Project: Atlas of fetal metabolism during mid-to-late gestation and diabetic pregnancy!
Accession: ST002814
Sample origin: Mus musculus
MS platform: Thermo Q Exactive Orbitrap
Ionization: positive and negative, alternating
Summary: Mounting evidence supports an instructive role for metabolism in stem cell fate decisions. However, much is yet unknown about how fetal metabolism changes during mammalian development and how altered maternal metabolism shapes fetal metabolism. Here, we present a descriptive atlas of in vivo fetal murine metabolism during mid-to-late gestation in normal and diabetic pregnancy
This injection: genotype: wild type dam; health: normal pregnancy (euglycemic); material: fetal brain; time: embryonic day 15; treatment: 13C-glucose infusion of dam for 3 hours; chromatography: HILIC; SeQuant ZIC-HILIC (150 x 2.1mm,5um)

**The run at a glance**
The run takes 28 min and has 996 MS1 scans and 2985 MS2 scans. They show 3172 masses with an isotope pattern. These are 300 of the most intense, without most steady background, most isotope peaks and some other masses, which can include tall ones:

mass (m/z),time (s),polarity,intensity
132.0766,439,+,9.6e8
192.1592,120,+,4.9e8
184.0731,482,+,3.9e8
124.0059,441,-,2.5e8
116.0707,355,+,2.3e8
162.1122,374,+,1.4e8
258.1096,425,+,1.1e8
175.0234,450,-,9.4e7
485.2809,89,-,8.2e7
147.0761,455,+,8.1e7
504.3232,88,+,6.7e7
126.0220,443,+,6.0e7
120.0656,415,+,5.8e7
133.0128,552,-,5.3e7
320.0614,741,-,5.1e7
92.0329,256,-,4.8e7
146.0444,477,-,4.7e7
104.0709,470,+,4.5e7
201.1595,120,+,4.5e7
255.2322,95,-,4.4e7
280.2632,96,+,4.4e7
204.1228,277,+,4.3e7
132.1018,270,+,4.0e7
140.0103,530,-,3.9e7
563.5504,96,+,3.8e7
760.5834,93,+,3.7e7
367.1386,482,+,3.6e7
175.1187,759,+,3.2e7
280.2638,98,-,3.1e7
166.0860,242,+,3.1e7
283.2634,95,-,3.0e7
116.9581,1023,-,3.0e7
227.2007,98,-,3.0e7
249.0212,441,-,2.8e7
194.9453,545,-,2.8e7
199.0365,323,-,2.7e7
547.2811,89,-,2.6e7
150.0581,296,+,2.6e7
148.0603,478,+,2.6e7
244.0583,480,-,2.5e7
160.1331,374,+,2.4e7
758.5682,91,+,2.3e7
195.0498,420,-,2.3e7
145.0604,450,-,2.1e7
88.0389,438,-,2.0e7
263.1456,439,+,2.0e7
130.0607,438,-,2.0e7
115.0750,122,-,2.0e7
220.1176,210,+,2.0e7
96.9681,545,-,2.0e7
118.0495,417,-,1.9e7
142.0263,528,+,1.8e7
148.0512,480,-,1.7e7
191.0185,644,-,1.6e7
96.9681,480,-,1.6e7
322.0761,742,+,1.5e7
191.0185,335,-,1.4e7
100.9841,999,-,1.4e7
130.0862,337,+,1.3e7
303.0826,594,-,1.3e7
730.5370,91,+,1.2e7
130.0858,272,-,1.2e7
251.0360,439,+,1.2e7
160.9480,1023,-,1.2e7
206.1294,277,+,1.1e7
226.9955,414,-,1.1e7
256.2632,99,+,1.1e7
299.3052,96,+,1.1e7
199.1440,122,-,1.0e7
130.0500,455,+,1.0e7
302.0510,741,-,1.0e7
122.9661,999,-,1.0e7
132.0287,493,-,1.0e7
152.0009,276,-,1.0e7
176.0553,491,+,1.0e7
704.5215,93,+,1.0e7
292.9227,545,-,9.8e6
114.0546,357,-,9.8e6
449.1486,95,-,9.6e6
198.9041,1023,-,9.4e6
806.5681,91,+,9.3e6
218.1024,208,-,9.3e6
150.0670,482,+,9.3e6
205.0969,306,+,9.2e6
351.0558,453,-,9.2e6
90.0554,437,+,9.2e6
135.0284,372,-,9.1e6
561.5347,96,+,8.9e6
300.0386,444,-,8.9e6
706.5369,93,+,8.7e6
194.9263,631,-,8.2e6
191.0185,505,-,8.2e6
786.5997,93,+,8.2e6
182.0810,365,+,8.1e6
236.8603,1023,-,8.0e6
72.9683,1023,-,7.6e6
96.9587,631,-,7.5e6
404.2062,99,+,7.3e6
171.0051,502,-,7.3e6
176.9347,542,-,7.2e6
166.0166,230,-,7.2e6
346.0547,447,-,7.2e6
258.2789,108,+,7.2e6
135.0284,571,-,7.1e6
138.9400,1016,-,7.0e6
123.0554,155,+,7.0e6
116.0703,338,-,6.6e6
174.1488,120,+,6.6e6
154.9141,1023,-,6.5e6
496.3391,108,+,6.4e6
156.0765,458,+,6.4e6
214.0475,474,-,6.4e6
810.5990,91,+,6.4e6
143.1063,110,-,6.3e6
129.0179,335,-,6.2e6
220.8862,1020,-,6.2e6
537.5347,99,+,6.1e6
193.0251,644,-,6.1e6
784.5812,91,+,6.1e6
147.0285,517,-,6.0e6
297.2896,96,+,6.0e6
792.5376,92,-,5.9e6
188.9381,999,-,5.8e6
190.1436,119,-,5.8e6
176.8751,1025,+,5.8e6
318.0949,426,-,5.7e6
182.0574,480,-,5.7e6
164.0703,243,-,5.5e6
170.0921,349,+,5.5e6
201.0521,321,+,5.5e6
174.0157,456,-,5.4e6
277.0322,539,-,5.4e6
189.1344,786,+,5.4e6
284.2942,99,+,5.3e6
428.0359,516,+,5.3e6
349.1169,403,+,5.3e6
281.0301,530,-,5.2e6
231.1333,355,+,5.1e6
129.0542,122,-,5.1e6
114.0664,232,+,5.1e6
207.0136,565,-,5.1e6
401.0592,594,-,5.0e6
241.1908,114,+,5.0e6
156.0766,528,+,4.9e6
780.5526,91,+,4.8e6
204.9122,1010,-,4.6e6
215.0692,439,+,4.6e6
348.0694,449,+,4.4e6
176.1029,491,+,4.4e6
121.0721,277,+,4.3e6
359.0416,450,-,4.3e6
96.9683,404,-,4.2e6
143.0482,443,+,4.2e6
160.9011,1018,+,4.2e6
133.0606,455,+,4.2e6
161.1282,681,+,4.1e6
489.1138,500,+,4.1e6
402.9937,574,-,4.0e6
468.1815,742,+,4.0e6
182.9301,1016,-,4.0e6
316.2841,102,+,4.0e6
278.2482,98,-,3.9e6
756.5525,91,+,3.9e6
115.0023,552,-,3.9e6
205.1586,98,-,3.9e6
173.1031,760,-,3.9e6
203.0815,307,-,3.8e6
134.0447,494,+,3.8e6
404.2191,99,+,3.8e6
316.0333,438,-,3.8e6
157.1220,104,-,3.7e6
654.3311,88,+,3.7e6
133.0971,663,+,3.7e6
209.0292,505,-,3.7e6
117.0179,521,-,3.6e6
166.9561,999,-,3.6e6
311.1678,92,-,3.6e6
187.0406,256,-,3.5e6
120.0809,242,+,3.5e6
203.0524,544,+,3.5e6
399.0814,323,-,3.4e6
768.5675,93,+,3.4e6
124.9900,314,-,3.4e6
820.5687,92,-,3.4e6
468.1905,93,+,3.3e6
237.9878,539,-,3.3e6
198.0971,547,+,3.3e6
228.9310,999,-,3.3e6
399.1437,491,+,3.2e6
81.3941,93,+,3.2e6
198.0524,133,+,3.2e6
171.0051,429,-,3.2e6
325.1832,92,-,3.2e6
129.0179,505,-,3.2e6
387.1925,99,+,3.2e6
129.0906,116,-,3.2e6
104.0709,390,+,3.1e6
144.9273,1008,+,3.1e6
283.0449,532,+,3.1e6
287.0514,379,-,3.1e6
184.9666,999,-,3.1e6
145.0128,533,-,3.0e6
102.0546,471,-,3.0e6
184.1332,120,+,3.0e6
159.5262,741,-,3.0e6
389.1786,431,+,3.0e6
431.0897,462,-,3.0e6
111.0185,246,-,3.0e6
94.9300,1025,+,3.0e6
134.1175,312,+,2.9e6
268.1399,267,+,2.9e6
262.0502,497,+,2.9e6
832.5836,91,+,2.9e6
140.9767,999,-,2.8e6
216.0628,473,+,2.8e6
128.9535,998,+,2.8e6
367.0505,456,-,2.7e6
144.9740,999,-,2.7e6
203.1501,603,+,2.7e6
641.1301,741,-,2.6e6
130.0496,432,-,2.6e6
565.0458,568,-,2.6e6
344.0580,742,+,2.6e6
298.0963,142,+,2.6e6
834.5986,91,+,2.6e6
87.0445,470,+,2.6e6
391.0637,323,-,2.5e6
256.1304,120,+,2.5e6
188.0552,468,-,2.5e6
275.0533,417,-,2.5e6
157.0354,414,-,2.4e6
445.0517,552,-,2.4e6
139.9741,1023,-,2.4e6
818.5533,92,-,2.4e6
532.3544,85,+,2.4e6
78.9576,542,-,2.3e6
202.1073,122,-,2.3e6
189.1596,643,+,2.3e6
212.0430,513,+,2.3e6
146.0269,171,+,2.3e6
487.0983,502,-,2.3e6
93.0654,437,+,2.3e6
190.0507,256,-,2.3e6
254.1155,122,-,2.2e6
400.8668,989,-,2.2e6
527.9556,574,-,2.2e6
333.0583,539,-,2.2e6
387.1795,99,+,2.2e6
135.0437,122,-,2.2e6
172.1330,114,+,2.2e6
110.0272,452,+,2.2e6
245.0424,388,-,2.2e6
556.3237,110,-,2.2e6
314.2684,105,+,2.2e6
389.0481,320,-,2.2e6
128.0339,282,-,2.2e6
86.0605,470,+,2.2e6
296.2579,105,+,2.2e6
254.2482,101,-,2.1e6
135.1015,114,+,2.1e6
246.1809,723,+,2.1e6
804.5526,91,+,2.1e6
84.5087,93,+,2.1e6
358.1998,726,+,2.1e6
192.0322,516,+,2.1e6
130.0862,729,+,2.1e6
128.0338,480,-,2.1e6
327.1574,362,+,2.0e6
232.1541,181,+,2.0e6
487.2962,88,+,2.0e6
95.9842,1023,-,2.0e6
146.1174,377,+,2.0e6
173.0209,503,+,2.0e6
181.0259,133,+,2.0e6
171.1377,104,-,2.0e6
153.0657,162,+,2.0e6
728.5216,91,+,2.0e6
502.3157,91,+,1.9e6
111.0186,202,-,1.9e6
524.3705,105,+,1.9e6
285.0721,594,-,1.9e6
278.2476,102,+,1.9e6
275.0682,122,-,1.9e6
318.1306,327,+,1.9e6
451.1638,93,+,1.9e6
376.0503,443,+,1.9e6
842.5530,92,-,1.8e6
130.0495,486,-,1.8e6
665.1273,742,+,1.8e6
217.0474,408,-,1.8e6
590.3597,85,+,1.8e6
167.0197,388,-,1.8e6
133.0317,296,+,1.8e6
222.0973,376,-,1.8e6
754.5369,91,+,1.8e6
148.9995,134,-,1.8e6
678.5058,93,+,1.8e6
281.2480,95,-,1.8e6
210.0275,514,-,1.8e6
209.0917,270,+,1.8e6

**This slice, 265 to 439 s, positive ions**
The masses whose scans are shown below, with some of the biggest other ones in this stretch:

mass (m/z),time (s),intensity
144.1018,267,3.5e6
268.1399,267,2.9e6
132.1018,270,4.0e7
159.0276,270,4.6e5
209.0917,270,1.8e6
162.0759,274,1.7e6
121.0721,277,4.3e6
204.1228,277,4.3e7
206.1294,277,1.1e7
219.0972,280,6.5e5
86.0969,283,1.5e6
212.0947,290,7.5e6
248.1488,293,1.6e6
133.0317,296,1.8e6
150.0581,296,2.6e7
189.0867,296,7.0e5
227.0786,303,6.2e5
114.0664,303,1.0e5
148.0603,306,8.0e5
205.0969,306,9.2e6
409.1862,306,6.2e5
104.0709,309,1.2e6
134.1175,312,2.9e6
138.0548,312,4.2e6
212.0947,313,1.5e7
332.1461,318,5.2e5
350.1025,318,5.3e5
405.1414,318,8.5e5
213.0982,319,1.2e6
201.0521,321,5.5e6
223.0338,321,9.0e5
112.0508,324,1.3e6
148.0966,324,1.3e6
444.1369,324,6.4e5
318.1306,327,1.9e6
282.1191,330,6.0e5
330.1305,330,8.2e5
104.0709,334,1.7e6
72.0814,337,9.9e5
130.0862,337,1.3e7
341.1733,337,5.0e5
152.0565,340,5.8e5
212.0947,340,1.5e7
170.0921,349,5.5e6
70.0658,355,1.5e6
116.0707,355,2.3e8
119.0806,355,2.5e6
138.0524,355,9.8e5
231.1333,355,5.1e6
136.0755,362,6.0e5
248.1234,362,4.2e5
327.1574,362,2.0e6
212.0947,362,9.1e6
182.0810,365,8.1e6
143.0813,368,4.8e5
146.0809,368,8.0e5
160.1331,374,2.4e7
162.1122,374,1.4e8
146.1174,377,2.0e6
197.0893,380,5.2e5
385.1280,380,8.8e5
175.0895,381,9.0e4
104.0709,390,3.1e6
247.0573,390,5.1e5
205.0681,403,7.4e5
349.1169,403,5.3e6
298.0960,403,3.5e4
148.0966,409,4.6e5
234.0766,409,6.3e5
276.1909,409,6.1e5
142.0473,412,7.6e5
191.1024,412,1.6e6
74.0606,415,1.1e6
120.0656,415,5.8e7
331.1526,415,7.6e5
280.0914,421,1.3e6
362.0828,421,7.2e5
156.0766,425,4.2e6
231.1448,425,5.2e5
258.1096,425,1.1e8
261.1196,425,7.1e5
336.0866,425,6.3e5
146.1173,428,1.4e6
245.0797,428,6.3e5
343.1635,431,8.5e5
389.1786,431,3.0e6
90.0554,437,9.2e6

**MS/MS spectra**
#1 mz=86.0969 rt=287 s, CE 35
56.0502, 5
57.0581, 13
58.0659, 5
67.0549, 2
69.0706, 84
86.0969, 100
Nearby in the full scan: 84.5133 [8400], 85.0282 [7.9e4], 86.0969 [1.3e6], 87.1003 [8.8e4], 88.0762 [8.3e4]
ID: C5H12N+; most likely C5H11N as [M+H]+. No structure assigned. Estimated probability 0.82.
Assigned peaks:
56.0502 C3H6N+ loss of C2H6
58.0659 C3H8N+ loss of C2H4
69.0706 C5H9+ loss of NH3
86.0969 C5H12N+ (precursor)

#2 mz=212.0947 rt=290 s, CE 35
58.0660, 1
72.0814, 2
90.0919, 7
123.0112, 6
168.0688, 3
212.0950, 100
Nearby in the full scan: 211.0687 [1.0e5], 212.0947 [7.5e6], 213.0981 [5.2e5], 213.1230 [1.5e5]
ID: Ion formula C7H18NO4S+; adduct and structure open. Estimated probability 1.00.
Assigned peaks:
58.0660 C3H8N+
72.0814 C4H10N+
90.0919 C4H12NO+
123.0112 C3H7O3S+ loss of C4H11NO
168.0688 C5H14NO3S+ loss of C2H4O
212.0950 C7H18NO4S+ (precursor)

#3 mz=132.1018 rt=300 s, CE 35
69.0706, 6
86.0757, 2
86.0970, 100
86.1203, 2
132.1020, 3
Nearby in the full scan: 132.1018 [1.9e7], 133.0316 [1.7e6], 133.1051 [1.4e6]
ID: C6H14NO2+; most likely C6H13NO2 as [M+H]+. No structure assigned. Estimated probability 0.85.
Assigned peaks:
69.0706 C5H9+ loss of CH5NO2
86.0970 C5H12N+ loss of CH2O2
132.1020 C6H14NO2+ (precursor)

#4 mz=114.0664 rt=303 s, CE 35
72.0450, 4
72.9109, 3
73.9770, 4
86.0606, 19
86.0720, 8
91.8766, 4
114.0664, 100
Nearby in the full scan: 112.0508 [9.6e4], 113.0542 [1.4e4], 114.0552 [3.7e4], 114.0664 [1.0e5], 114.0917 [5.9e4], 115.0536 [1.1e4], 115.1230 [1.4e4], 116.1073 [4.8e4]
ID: Ion formula C4H8N3O+; adduct and structure open. This scan alone may not settle the call.

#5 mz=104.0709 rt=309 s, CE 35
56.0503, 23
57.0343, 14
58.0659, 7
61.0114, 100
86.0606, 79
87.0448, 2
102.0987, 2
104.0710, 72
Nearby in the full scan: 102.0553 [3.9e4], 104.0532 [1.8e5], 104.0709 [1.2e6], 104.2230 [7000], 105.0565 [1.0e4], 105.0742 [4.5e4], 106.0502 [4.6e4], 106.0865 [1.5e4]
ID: Ion formula C4H10NO2+; adduct and structure open. Estimated probability 1.00.
Assigned peaks:
56.0503 C3H6N+ loss of CH4O2
57.0343 C3H5O+ loss of CH5NO
58.0659 C3H8N+ loss of CH2O2
86.0606 C4H8NO+ loss of H2O
104.0710 C4H10NO2+ (precursor)

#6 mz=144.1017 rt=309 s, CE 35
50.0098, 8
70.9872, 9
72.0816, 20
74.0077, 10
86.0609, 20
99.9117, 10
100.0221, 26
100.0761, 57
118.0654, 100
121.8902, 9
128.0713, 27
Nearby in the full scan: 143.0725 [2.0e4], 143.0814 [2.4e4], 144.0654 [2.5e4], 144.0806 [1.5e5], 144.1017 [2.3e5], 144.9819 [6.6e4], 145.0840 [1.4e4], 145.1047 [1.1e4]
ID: Ion formula C7H14NO2+; adduct and structure open. Some main peaks are unassigned, so the spectrum may be mixed.

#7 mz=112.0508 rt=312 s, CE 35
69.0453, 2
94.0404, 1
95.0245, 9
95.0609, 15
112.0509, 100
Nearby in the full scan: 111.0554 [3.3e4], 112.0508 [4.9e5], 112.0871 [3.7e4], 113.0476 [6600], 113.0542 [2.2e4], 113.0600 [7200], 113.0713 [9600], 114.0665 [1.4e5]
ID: Ion formula C4H6N3O+; adduct and structure open.

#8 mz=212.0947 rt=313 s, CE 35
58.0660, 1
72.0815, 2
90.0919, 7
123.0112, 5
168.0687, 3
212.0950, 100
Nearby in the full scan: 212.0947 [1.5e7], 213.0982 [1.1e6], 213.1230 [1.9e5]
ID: Ion formula C7H18NO4S+; adduct and structure open. Estimated probability 1.00.
Assigned peaks:
58.0660 C3H8N+
72.0815 C4H10N+
90.0919 C4H12NO+
123.0112 C3H7O3S+ loss of C4H11NO
168.0687 C5H14NO3S+ loss of C2H4O
212.0950 C7H18NO4S+ (precursor)

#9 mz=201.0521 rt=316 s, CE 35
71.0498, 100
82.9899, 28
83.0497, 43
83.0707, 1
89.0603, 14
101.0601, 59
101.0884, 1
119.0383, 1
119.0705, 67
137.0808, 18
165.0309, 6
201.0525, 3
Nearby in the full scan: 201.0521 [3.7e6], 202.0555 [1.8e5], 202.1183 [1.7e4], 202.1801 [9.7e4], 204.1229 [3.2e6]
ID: [M+H]+ of C5H13O6P, probably OCC(CO)(CO)COP(O)O. Estimated probability 0.72.
Assigned peaks:
71.0498 C4H7O+
82.9899 H4O3P+
83.0497 C5H7O+
89.0603 C4H9O2+
101.0601 C5H9O2+
119.0705 C5H11O3+ loss of H3O3P
165.0309 C5H10O4P+ loss of 2 H2O
201.0525 C5H14O6P+ (precursor)
Ranked candidates for C5H13O6P [M+H]+:
72% OCC(CO)(CO)COP(O)O
28% not listed

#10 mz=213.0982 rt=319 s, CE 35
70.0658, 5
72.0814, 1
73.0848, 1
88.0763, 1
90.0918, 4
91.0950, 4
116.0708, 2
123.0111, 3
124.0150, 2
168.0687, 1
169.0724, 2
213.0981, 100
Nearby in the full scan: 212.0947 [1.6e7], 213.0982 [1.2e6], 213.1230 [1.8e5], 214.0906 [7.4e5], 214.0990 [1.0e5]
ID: Ion formula C7H18NO4S+; adduct and structure open. Estimated probability 0.98. Class: Organic sulfonic acids and derivatives. What was isolated is the M+1 isotope of that ion.

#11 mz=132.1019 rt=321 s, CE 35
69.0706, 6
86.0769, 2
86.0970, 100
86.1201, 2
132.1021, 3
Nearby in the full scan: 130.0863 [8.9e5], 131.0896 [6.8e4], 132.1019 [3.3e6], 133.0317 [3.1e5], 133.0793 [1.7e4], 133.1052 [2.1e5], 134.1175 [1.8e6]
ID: C6H14NO2+; most likely C6H13NO2 as [M+H]+. No structure assigned. Estimated probability 0.83.
Assigned peaks:
69.0706 C5H9+ loss of CH5NO2
86.0970 C5H12N+ loss of CH2O2
132.1021 C6H14NO2+ (precursor)

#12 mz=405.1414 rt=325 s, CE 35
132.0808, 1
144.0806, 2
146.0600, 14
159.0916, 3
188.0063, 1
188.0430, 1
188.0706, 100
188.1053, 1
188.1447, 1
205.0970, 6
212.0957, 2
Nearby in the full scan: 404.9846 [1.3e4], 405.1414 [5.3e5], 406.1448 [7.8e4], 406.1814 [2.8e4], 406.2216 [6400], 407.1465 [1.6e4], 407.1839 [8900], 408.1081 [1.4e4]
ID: Ranked ion formulas (unconfirmed): C21H22N2NaO5+ 0.48; C18H21N4O7+ 0.12.

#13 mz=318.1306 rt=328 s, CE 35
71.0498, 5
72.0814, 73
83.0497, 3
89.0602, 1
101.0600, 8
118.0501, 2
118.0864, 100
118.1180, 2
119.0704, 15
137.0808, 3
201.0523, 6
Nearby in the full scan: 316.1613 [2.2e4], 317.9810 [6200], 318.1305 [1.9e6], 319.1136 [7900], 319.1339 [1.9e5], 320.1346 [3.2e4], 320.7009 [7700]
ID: Ranked ion formulas (unconfirmed): C10H25NO8P+ 0.58. If right, neutral C10H24NO8P, [M+H]+. Assuming C10H25NO8P+: fragment formulas: 201.0523 C5H14O6P+, 119.0704 C5H11O3+, 118.0864 C5H12NO2+, 101.0600 C5H9O2+, 72.0814 C4H10N+, 71.0498 C4H7O+.

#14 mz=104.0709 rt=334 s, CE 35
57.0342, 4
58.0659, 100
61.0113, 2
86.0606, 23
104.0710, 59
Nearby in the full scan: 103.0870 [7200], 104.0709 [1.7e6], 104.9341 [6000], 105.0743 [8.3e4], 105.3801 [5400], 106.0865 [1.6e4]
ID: [M+H]+ of C4H9NO2, probably 3-aminoisobutanoic acid, CC(CN)C(=O)O. Estimated probability 0.70.
Assigned peaks:
57.0342 C3H5O+ loss of CH5NO
58.0659 C3H8N+ loss of CH2O2
86.0606 C4H8NO+ loss of H2O
104.0710 C4H10NO2+ (precursor)
Ranked candidates for C4H9NO2 [M+H]+:
70% 3-aminoisobutanoic acid, CC(CN)C(=O)O
30% not listed

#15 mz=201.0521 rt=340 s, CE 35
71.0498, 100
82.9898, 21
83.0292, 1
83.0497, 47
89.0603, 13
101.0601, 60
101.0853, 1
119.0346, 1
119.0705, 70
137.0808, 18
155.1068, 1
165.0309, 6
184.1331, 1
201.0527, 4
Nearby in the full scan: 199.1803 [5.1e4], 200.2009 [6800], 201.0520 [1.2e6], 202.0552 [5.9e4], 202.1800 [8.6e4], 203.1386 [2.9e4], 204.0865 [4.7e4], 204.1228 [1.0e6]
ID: [M+H]+ of C5H13O6P, probably OCC(CO)(CO)COP(O)O. Estimated probability 0.72.
Assigned peaks:
71.0498 C4H7O+
82.9898 H4O3P+
83.0497 C5H7O+
89.0603 C4H9O2+
101.0601 C5H9O2+
119.0705 C5H11O3+ loss of H3O3P
165.0309 C5H10O4P+ loss of 2 H2O
201.0527 C5H14O6P+ (precursor)
Ranked candidates for C5H13O6P [M+H]+:
72% OCC(CO)(CO)COP(O)O
28% not listed

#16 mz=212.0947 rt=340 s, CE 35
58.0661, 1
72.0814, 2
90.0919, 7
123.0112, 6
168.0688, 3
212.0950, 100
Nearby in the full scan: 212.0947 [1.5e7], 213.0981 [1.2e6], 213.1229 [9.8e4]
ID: Ion formula C7H18NO4S+; adduct and structure open. Estimated probability 1.00.
Assigned peaks:
58.0661 C3H8N+
72.0814 C4H10N+
90.0919 C4H12NO+
123.0112 C3H7O3S+ loss of C4H11NO
168.0688 C5H14NO3S+ loss of C2H4O
212.0950 C7H18NO4S+ (precursor)

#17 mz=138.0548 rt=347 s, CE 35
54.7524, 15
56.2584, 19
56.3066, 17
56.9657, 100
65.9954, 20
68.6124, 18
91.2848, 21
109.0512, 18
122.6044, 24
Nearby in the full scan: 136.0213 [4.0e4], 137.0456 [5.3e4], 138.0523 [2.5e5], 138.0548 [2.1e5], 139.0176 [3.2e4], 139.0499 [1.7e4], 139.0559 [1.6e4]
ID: Ion formula probably C7H8NO2+. Some main peaks are unassigned, so the spectrum may be mixed.

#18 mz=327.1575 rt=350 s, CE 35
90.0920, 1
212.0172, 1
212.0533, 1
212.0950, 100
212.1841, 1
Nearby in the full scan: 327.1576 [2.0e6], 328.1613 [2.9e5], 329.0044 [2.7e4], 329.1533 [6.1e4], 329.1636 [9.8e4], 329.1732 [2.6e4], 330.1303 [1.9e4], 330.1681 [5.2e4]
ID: Ranked ion formulas (unconfirmed): C12H27N2O6S+ 0.30.

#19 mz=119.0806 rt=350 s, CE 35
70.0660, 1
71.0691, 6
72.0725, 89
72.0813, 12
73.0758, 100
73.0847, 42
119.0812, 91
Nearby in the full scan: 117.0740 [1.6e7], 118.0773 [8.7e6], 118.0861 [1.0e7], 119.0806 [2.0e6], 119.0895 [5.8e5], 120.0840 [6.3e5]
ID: Precursor loses CH2O2 to 73.0758. Low-mass fragments fit 73.0758 C3H9N2+, 72.0813 C4H10N+.

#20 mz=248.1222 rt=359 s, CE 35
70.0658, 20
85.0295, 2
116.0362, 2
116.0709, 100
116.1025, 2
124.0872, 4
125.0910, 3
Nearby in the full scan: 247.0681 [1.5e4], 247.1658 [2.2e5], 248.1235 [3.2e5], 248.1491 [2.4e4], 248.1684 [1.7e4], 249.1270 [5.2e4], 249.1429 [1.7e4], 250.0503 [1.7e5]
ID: Ranked ion formulas (unconfirmed): C9H18N3O5+ 0.16. Low-mass fragments fit 70.0658 C4H8N+. Possible markers: 70.0658 (proline immonium).

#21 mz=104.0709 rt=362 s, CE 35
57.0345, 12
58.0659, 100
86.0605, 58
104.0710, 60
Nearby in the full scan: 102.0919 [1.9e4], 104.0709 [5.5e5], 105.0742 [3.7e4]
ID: [M+H]+ of C4H9NO2, probably 3-aminoisobutanoic acid, CC(CN)C(=O)O. Estimated probability 0.70.
Assigned peaks:
57.0345 C3H5O+ loss of CH5NO
58.0659 C3H8N+ loss of CH2O2
86.0605 C4H8NO+ loss of H2O
104.0710 C4H10NO2+ (precursor)
Ranked candidates for C4H9NO2 [M+H]+:
70% 3-aminoisobutanoic acid, CC(CN)C(=O)O
30% not listed

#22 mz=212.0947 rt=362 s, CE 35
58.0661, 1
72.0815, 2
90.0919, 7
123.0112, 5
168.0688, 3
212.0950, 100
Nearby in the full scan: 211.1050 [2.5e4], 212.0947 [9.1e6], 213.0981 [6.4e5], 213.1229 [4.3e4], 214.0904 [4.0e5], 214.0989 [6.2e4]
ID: Ion formula C7H18NO4S+; adduct and structure open. Estimated probability 1.00. Class: Organic sulfonic acids and derivatives.
Assigned peaks:
58.0661 C3H8N+
72.0815 C4H10N+
90.0919 C4H12NO+
123.0112 C3H7O3S+ loss of C4H11NO
168.0688 C5H14NO3S+ loss of C2H4O
212.0950 C7H18NO4S+ (precursor)

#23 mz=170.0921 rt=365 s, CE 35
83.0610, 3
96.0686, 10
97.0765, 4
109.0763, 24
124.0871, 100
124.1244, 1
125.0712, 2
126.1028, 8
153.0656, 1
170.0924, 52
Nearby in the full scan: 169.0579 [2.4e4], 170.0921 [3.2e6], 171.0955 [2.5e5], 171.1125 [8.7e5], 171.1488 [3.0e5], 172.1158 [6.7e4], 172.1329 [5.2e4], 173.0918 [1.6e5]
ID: [M+H]+ of C7H11N3O2, probably 1-Methyl-L-histidine, Cn1cnc(CC(N)C(=O)O)c1. Estimated probability 0.79. Class: Carboxylic acids and derivatives.
Assigned peaks:
97.0765 C5H9N2+ loss of C2H3NO2
109.0763 C6H9N2+ loss of CH3NO2
124.0871 C6H10N3+ loss of CH2O2
126.1028 C6H12N3+ loss of CO2
170.0924 C7H12N3O2+ (precursor)
Ranked candidates for C7H11N3O2 [M+H]+:
79% 1-Methyl-L-histidine, Cn1cnc(CC(N)C(=O)O)c1
4% 3-methylhistidine, Cn1cncc1CC(N)C(=O)O
17% not listed

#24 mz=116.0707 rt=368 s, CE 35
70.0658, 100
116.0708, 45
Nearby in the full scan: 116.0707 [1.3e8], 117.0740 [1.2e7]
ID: [M+H]+ of C5H9NO2; best candidate, uncertain: Proline, O=C(O)C1CCCN1. This scan alone may not settle the call. Estimated probability 0.57.
Assigned peaks:
70.0658 C4H8N+ loss of CH2O2
116.0708 C5H10NO2+ (precursor)
Ranked candidates for C5H9NO2 [M+H]+:
57% Proline, O=C(O)C1CCCN1
5% 2-imino-3-methylbutanoic acid, CC(C)C(=N)C(=O)O
4% 2-iminopentanoic acid, CCCC(=N)C(=O)O
34% not listed

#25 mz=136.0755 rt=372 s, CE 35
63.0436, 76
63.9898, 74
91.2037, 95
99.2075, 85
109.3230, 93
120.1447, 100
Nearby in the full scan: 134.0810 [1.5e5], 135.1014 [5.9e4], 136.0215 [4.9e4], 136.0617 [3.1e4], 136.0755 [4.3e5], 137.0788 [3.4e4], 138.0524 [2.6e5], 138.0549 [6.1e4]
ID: Ion formula probably C8H10NO+. May be an in-source fragment. Some main peaks are unassigned, so the spectrum may be mixed.

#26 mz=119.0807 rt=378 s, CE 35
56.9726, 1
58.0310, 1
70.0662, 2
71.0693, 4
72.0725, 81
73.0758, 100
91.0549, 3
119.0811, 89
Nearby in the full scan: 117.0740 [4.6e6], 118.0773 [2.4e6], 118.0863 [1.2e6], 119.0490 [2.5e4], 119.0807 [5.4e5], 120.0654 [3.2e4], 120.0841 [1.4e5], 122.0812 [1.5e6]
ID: Precursor loses CH2O2 to 73.0758. Low-mass fragments fit 73.0758 C3H9N2+.

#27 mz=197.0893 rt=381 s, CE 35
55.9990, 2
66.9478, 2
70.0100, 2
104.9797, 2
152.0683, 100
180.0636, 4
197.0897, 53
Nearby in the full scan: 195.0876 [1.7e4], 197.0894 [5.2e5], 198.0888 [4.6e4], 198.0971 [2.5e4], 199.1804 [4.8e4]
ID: C7H14N2NaO3+; most likely C7H14N2O3 as [M+Na]+. No structure assigned. This scan alone may not settle the call. Estimated probability 0.85.
Assigned peaks:
152.0683 C6H11NNaO2+ loss of CH3NO
197.0897 C7H14N2NaO3+ (precursor)
Ranked candidates for C7H14N2O3 [M+Na]+:
16% N-epsilon-Formyl-L-lysine, NC(CCCCNC=O)C(=O)O
84% not listed

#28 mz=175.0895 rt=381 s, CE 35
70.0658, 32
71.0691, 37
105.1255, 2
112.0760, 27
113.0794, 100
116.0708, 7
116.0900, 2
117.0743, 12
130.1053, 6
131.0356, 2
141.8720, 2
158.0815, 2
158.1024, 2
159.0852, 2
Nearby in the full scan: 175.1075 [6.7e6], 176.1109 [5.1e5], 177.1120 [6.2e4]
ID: Low-mass fragments fit 70.0658 C4H8N+. Possible markers: 70.0658 (proline immonium). The spectrum may be mixed.

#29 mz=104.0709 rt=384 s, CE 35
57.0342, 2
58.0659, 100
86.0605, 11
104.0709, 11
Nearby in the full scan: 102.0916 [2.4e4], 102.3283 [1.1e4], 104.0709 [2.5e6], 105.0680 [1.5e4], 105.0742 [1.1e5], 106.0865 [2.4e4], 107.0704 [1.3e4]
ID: [M+H]+ of C4H9NO2, probably 3-aminoisobutanoic acid, CC(CN)C(=O)O. Estimated probability 0.70.
Assigned peaks:
58.0659 C3H8N+ loss of CH2O2
86.0605 C4H8NO+ loss of H2O
104.0709 C4H10NO2+ (precursor)
Ranked candidates for C4H9NO2 [M+H]+:
70% 3-aminoisobutanoic acid, CC(CN)C(=O)O
30% not listed

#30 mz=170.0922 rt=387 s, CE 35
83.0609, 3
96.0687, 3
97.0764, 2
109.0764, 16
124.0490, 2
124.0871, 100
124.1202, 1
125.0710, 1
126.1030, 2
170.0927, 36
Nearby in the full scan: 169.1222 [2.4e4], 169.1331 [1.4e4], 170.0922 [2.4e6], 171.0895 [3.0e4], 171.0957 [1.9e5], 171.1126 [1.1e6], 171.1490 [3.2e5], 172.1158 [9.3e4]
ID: [M+H]+ of C7H11N3O2, probably 1-Methyl-L-histidine, Cn1cnc(CC(N)C(=O)O)c1. Estimated probability 0.79. Class: Carboxylic acids and derivatives.
Assigned peaks:
109.0764 C6H9N2+ loss of CH3NO2
124.0871 C6H10N3+ loss of CH2O2
170.0927 C7H12N3O2+ (precursor)
Ranked candidates for C7H11N3O2 [M+H]+:
79% 1-Methyl-L-histidine, Cn1cnc(CC(N)C(=O)O)c1
4% 3-methylhistidine, Cn1cncc1CC(N)C(=O)O
17% not listed

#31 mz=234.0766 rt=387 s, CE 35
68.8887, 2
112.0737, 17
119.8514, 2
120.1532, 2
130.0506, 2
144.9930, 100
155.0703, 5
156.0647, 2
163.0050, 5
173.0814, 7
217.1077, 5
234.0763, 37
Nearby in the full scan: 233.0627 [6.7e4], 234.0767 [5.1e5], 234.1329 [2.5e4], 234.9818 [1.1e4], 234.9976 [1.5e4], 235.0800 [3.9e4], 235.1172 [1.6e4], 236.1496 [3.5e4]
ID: [M+Na]+ of C7H17NO4S; best candidate, uncertain: C[N+](C)(CCO)CCCS(=O)(=O)[O-]. Estimated probability 0.58. Class: Organic sulfonic acids and derivatives.
Assigned peaks:
112.0737 C4H11NNaO+
144.9930 C3H6NaO3S+ loss of C4H11NO
234.0763 C7H17NNaO4S+ (precursor)
Ranked candidates for C7H17NO4S [M+Na]+:
58% C[N+](C)(CCO)CCCS(=O)(=O)[O-]
42% not listed

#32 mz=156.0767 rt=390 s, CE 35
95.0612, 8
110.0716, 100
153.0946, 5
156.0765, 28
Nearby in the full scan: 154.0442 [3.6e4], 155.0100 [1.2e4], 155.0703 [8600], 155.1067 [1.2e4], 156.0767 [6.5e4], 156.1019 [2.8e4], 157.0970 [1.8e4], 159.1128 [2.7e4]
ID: C6H10N3O2+; most likely C6H9N3O2 as [M+H]+. No structure assigned. Estimated probability 0.80.
Assigned peaks:
95.0612 C5H7N2+ loss of CH3NO2
110.0716 C5H8N3+ loss of CH2O2
156.0765 C6H10N3O2+ (precursor)
Ranked candidates for C6H9N3O2 [M+H]+:
38% histidine, NC(Cc1c[nH]cn1)C(=O)O
7% 3-(1-Pyrazolyl)-alanine, NC(Cn1cccn1)C(=O)O
5% Cc1ncc(N)n1CC(=O)O (in silico)
50% not listed

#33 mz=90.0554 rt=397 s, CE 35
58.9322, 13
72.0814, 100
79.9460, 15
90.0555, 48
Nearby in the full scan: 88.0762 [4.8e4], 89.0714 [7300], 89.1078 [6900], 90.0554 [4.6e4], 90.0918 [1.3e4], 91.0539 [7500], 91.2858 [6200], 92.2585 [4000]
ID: Ion formula C3H8NO2+; adduct and structure open. This scan alone may not settle the call. Some main peaks are unassigned, so the spectrum may be mixed.

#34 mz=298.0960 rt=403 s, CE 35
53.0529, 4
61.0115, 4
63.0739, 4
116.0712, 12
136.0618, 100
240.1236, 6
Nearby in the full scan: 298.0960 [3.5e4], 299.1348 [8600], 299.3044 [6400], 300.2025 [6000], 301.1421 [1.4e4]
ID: [M+H]+ of C11H15N5O3S, probably 5'-methylthioadenosine, CSCC1OC(n2cnc3c(N)ncnc32)C(O)C1O. Estimated probability 0.71.
Assigned peaks:
116.0712 C5H10NO2+
136.0618 C5H6N5+ protonated adenine
Ranked candidates for C11H15N5O3S [M+H]+:
71% 5'-methylthioadenosine, CSCC1OC(n2cnc3c(N)ncnc32)C(O)C1O
29% not listed

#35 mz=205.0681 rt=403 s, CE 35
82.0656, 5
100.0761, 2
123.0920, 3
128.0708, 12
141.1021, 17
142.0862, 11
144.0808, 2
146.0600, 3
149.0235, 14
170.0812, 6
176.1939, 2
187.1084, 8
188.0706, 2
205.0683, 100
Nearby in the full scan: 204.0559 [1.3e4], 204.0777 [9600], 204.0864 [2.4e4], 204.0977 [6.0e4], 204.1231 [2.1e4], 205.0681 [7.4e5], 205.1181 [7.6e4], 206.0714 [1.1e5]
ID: Ion formula probably C6H14NaO6+.

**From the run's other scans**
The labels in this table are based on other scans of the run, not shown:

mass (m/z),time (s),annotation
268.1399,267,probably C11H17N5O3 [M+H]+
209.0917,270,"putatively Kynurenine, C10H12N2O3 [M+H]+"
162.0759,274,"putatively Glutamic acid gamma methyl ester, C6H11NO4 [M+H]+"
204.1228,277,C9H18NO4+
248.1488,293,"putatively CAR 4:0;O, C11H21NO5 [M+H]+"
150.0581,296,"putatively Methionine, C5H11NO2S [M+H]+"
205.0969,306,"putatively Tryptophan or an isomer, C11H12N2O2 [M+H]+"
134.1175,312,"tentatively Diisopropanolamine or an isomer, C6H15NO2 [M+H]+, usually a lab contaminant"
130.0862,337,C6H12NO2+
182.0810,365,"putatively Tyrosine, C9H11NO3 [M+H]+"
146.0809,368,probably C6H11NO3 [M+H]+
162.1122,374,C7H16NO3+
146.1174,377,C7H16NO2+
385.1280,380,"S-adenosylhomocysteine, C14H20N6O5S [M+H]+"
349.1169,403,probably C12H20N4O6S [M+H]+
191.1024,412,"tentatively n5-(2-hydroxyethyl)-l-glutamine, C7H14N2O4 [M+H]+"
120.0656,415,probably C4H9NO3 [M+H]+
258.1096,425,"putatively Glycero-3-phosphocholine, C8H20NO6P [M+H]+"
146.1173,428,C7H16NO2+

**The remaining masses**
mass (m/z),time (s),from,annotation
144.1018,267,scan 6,probably C7H14NO2+ (the spectrum may be mixed)
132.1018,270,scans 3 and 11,probably C6H13NO2 [M+H]+
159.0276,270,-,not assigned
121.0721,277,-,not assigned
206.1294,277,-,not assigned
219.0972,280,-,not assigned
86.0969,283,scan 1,probably C5H11N [M+H]+
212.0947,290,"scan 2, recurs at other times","C7H18NO4S+ (perhaps background, or a peak's tail)"
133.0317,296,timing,probably [M+H-NH3]+ of the molecule that gives 150.0581 (putatively Methionine)
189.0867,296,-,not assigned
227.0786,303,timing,probably [M+Na]+ of the molecule that gives 205.0969 (putatively Tryptophan or an isomer)
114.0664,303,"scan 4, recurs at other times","probably C4H8N3O+ (perhaps background, or a peak's tail)"
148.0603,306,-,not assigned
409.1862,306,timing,probably [2M+H]+ of the molecule that gives 205.0969 (putatively Tryptophan or an isomer)
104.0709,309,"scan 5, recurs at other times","C4H10NO2+ (perhaps background, or a peak's tail)"
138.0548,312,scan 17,tentatively C7H8NO2+ (the spectrum may be mixed)
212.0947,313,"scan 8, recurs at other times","C7H18NO4S+ (perhaps background, or a peak's tail)"
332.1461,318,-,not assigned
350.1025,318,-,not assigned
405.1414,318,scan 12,not assigned
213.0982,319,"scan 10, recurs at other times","perhaps an isotope peak of C7H18NO4S+ (perhaps background, or a peak's tail)"
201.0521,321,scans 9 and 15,"likely OCC(CO)(CO)COP(O)O, C5H13O6P [M+H]+, usually a lab contaminant"
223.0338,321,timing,"probably [M+Na]+ of the molecule that gives 201.0521 (likely OCC(CO)(CO)COP(O)O), usually a lab contaminant"
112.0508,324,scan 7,probably C4H6N3O+
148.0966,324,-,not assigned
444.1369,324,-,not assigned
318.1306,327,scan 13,not assigned
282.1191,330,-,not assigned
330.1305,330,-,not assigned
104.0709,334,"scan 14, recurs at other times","likely 3-aminoisobutanoic acid, C4H9NO2 [M+H]+ (perhaps background, or a peak's tail)"
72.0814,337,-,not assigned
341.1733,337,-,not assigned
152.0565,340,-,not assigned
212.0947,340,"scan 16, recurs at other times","C7H18NO4S+ (perhaps background, or a peak's tail)"
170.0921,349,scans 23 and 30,"likely 1-Methyl-L-histidine, C7H11N3O2 [M+H]+"
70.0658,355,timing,probably an in-source fragment of the molecule that gives 116.0707 (tentatively Proline)
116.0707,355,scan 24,"tentatively Proline, C5H9NO2 [M+H]+"
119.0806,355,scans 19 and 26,not assigned
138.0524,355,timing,probably [M+Na]+ of the molecule that gives 116.0707 (tentatively Proline)
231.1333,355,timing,probably [2M+H]+ of the molecule that gives 116.0707 (tentatively Proline)
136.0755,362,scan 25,tentatively C8H10NO+ (the spectrum may be mixed)
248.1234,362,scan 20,not assigned
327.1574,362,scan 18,not assigned
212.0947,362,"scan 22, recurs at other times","C7H18NO4S+ (perhaps background, or a peak's tail)"
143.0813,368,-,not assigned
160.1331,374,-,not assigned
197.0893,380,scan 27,probably C7H14N2O3 [M+Na]+
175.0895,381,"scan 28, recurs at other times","not assigned (perhaps background, or a peak's tail)"
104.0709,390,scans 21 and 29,"likely 3-aminoisobutanoic acid, C4H9NO2 [M+H]+"
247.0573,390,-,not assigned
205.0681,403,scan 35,tentatively C6H14NaO6+
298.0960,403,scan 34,"likely 5'-methylthioadenosine, C11H15N5O3S [M+H]+"
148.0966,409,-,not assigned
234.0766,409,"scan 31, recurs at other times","tentatively C[N+](C)(CCO)CCCS(=O)(=O)[O-], C7H17NO4S [M+Na]+, usually a lab contaminant (perhaps background, or a peak's tail)"
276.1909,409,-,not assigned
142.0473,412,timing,probably [M+Na]+ of the molecule that gives 120.0656 (C4H9NO3)
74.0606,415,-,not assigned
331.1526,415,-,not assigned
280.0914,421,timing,probably [M+Na]+ of the molecule that gives 258.1096 (putatively Glycero-3-phosphocholine)
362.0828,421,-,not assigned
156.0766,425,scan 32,probably C6H9N3O2 [M+H]+
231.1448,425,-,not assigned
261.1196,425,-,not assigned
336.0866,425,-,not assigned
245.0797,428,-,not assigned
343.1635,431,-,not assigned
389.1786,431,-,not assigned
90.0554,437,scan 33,probably C3H8NO2+ (the spectrum may be mixed)

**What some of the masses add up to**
- At 296 s, 2 masses probably come from one molecule, putatively Methionine (C5H11NO2S): 150.0581 [M+H]+ and 133.0317 [M+H-NH3]+.
- At 306 s, 3 masses probably come from one molecule, putatively Tryptophan or an isomer (C11H12N2O2): 205.0969 [M+H]+, 227.0786 [M+Na]+ and 409.1862 [2M+H]+.
- At 321 s, 2 masses probably come from one molecule, likely OCC(CO)(CO)COP(O)O (C5H13O6P), usually a lab contaminant: 201.0521 [M+H]+ and 223.0338 [M+Na]+.
- At 355 s, 4 masses probably come from one molecule, tentatively Proline (C5H9NO2): 116.0707 [M+H]+, 138.0524 [M+Na]+, 231.1333 [2M+H]+ and 70.0658 fragment.
- At 415 s, 2 masses probably come from one molecule, C4H9NO3: 120.0656 [M+H]+ and 142.0473 [M+Na]+.
- At 425 s, 2 masses probably come from one molecule, putatively Glycero-3-phosphocholine (C8H20NO6P): 258.1096 [M+H]+ and 280.0914 [M+Na]+.